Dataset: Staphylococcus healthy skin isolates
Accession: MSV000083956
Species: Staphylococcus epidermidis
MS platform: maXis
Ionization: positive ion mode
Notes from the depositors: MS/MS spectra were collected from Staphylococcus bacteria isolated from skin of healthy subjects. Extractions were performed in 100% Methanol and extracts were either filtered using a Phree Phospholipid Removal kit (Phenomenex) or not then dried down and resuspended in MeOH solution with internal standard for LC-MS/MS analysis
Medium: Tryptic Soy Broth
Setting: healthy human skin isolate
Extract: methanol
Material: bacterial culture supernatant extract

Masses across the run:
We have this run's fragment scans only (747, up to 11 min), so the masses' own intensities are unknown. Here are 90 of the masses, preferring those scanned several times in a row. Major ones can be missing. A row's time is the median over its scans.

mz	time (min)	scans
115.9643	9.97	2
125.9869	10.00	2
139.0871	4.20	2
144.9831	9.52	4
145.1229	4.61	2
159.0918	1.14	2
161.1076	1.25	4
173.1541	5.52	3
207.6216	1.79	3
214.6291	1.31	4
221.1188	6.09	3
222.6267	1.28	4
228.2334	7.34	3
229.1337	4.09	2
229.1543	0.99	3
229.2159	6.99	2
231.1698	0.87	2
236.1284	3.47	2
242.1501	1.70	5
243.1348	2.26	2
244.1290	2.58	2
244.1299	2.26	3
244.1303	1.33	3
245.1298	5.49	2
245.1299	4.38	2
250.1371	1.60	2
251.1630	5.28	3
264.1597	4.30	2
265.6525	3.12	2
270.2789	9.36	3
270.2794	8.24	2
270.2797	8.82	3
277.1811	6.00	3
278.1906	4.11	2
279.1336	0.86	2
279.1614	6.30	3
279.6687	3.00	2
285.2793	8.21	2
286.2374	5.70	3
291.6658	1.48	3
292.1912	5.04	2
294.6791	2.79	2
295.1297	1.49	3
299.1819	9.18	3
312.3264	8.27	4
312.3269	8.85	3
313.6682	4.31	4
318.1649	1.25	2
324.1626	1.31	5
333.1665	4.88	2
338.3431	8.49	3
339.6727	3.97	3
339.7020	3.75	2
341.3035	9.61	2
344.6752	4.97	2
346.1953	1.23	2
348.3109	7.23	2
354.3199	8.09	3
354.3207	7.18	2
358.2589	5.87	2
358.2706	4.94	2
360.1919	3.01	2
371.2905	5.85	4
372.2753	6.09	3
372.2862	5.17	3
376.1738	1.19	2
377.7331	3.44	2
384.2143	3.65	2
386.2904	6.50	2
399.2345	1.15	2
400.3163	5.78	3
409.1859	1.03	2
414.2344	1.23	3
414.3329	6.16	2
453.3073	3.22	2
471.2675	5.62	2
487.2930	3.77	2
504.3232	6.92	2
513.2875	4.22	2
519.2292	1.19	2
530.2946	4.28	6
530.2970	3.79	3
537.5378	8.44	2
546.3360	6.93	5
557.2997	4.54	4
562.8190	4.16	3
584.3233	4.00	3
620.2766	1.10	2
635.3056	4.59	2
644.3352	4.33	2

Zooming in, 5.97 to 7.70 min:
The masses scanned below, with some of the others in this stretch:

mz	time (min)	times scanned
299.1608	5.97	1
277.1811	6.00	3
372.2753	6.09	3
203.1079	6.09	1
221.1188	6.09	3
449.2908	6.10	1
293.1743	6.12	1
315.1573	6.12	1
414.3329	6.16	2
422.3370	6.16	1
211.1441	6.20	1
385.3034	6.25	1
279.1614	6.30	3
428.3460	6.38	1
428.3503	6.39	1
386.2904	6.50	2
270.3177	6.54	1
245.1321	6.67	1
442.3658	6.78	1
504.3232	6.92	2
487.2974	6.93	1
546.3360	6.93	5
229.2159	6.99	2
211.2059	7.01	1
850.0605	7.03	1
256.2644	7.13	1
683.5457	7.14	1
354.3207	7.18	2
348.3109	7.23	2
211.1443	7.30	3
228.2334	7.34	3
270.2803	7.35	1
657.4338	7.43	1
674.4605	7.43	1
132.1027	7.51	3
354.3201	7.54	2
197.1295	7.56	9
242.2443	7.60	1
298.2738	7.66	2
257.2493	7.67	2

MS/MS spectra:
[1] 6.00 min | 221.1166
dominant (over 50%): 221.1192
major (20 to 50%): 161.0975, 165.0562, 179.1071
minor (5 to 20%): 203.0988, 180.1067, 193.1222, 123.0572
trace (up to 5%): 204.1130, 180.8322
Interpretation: Ion formula C13H17O3+; adduct and structure open.
Assigned peaks:
161.0975 C11H13O+ (loss of C2H4O2)
165.0562 C9H9O3+ (loss of C4H8)
179.1071 C11H15O2+ (loss of C2H2O)
193.1222 C12H17O2+ (loss of CO)
221.1192 C13H17O3+ precursor

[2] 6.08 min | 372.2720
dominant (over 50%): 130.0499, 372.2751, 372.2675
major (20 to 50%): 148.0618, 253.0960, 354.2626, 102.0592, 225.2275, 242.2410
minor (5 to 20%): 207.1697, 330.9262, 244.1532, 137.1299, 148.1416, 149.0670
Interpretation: Ion C20H38NO5+, likely [M+H]+ of C20H37NO5; structure open. Class: Carboxylic acids and derivatives.
Assigned peaks:
130.0499 C5H8NO3+
148.0618 C5H10NO4+
244.1532 C12H22NO4+
354.2626 C20H36NO4+ (loss of H2O)
372.2751 C20H38NO5+ precursor
Chance of each structure for C20H37NO5 [M+H]+:
4-(dodecanoylamino)-5-oxo-5-propan-2-yloxypentanoic acid, CCCCCCCCCCCC(=O)NC(CCC(=O)O)C(=O)OC(C)C, p=8%
2-(pentadecanoylamino)pentanedioic acid, CCCCCCCCCCCCCCC(=O)NC(CCC(=O)O)C(=O)O (in silico), p=6%
2-(dodecanoylamino)-5-oxo-5-propan-2-yloxypentanoic acid, CCCCCCCCCCCC(=O)NC(CCC(=O)OC(C)C)C(=O)O, p=5%
not listed, p=81%

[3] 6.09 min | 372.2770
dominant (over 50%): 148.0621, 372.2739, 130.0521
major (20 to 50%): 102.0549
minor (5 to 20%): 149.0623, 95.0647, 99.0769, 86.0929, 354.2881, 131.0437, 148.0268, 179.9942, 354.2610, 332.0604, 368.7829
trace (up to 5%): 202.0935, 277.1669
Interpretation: Ion C20H38NO5+, likely [M+H]+ of C20H37NO5; structure open. Much of the strong signal is not assigned to this ion.

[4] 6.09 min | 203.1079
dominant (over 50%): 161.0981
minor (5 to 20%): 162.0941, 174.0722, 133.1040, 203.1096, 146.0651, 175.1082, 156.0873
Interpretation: Ion formula C13H15O2+; adduct and structure open. A better scan would help confirm this. Much of the strong signal is not assigned to this ion.

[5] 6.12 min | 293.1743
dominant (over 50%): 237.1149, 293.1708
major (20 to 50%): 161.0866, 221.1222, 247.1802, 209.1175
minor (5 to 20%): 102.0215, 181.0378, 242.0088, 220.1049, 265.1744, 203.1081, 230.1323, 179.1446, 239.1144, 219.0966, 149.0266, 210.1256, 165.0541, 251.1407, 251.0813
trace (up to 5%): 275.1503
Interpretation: Best ion formula, uncertain: C17H25O4+. A better scan would help confirm this. Much of the strong signal is not assigned to this ion.

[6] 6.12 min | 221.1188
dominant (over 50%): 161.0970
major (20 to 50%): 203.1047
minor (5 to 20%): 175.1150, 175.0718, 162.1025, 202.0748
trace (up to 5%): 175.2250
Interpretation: Ion formula C13H17O3+; adduct and structure open.
Assigned peaks:
161.0970 C11H13O+ (loss of C2H4O2)
203.1047 C13H15O2+ (loss of H2O)

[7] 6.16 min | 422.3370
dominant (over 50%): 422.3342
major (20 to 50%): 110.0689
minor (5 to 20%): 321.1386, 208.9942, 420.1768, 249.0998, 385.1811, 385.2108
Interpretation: Best ion formula, uncertain: C24H44N3O3+. A better scan would help confirm this.

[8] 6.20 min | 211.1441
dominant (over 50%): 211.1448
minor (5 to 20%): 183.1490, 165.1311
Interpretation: Ion C11H19N2O2+, likely [M+H]+ of C11H18N2O2; structure open. A better scan would help confirm this.
Assigned peaks:
183.1490 C10H19N2O+ (loss of CO)
211.1448 C11H19N2O2+ precursor
Chance of each structure for C11H18N2O2 [M+H]+:
Cyclo(proline-leucine), CC(C)CC1NC(=O)C2CCCN2C1=O, p=21%
not listed, p=79%

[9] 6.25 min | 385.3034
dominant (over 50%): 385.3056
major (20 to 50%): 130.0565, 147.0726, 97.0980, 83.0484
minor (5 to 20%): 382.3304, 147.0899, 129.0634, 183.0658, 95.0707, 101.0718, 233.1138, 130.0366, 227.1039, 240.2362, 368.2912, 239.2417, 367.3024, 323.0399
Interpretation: Ion formula C21H41N2O4+; adduct and structure open. A better scan would help confirm this.

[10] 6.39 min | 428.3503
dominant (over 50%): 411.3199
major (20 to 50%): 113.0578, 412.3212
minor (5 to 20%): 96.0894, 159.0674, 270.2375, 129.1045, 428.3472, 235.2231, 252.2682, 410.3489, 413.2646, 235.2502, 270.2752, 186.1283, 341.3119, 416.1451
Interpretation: Ion C23H46N3O4+, likely [M+H]+ of C23H45N3O4; structure open. A better scan would help confirm this.
Assigned peaks:
186.1283 C13H16N+
252.2682 C17H34N+
341.3119 C20H41N2O2+ (loss of C3H5NO2)
411.3199 C23H43N2O4+ (loss of NH3)
428.3472 C23H46N3O4+ precursor

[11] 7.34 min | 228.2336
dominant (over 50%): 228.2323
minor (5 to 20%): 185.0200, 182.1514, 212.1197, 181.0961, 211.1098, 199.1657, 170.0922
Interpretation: Best ion formula, uncertain: C14H30NO+. A better scan would help confirm this.

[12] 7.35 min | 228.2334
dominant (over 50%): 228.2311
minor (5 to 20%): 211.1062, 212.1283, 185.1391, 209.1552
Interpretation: Best ion formula, uncertain: C14H30NO+. A better scan would help confirm this.

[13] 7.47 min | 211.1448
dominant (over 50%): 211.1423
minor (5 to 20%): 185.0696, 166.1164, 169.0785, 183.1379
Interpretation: Best ion formula, uncertain: C11H19N2O2+. A better scan would help confirm this.

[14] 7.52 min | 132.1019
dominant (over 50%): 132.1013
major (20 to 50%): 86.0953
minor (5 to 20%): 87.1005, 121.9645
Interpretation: Ion C6H14NO2+, likely [M+H]+ of C6H13NO2; structure open. Class: Carboxylic acids and derivatives.
Assigned peaks:
86.0953 C5H12N+ (loss of CH2O2)
132.1013 C6H14NO2+ precursor
Chance of each structure for C6H13NO2 [M+H]+:
Leucine, CC(C)CC(N)C(=O)O, p=14%
Isoleucine, CCC(C)C(N)C(=O)O, p=8%
not listed, p=78%

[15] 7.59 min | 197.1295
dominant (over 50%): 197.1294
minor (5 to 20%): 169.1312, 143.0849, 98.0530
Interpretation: Best ion formula, uncertain: C10H17N2O2+. A better scan would help confirm this.

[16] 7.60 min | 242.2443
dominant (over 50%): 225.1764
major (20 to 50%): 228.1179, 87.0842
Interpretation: Best ion formula, uncertain: C15H32NO+. A better scan would help confirm this.

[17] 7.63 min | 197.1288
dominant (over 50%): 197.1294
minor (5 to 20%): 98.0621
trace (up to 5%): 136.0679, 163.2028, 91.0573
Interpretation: Best ion formula, uncertain: C10H17N2O2+. A better scan would help confirm this.

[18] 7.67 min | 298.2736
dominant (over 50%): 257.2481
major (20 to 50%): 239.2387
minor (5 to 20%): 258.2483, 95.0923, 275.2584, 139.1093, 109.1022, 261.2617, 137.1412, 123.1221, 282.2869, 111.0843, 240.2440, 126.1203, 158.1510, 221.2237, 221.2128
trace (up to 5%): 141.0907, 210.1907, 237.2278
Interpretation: Ion formula C18H36NO2+; adduct and structure open. A better scan would help confirm this.
Assigned peaks:
109.1022 C8H13+
141.0907 C8H13O2+
221.2237 C16H29+ (loss of C2H7NO2)
239.2387 C16H31O+ (loss of C2H5NO)
257.2481 C16H33O2+ (loss of C2H3N)

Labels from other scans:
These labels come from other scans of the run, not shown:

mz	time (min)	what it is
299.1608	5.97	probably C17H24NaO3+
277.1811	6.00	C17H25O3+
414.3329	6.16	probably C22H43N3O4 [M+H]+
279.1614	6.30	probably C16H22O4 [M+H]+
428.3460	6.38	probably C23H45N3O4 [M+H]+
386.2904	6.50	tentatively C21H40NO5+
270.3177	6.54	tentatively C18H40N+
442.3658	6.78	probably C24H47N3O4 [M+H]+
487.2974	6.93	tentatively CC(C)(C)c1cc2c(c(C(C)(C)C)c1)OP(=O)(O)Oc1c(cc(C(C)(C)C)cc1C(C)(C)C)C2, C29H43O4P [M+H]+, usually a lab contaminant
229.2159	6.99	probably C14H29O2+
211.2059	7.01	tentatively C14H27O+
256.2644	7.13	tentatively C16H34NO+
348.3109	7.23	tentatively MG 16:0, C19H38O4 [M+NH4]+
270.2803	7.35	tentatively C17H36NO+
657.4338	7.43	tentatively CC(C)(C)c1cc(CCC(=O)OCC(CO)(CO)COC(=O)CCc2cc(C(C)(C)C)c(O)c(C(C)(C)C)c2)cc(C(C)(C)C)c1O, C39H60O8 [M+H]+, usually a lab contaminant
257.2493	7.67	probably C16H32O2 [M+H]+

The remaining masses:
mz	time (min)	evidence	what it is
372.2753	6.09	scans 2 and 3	probably C20H37NO5 [M+H]+
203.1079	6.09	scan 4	probably C13H15O2+ (the spectrum may be mixed)
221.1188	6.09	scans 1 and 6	C13H17O3+
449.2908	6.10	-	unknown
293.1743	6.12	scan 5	tentatively C17H25O4+ (the spectrum may be mixed)
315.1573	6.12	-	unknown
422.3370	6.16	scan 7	tentatively C24H44N3O3+
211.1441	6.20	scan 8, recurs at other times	probably C11H18N2O2 [M+H]+ (perhaps background, or a peak's tail)
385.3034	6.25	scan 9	probably C21H41N2O4+
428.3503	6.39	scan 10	probably C23H45N3O4 [M+H]+
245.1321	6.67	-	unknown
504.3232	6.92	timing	probably [M+NH4]+ of the molecule that gives 487.2974 (C29H43O4P), usually a lab contaminant
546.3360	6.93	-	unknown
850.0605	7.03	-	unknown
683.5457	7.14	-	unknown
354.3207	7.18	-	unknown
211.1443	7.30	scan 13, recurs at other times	tentatively C11H19N2O2+ (perhaps background, or a peak's tail)
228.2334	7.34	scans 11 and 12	tentatively C14H30NO+
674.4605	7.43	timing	probably [M+NH4]+ of the molecule that gives 657.4338 (C39H60O8), usually a lab contaminant
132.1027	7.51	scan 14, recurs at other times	probably C6H13NO2 [M+H]+ (perhaps background, or a peak's tail)
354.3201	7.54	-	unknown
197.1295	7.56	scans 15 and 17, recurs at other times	tentatively C10H17N2O2+ (perhaps background, or a peak's tail)
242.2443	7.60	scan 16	tentatively C15H32NO+
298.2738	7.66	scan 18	probably C18H36NO2+

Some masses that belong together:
- At 6.93 min, 2 masses probably come from one molecule, tentatively CC(C)(C)c1cc2c(c(C(C)(C)C)c1)OP(=O)(O)Oc1c(cc(C(C)(C)C)cc1C(C)(C)C)C2 (C29H43O4P), usually a lab contaminant: 487.2974 [M+H]+ and 504.3232 [M+NH4]+.
- At 7.43 min, 2 masses probably come from one molecule, tentatively CC(C)(C)c1cc(CCC(=O)OCC(CO)(CO)COC(=O)CCc2cc(C(C)(C)C)c(O)c(C(C)(C)C)c2)cc(C(C)(C)C)c1O (C39H60O8), usually a lab contaminant: 657.4338 [M+H]+ and 674.4605 [M+NH4]+.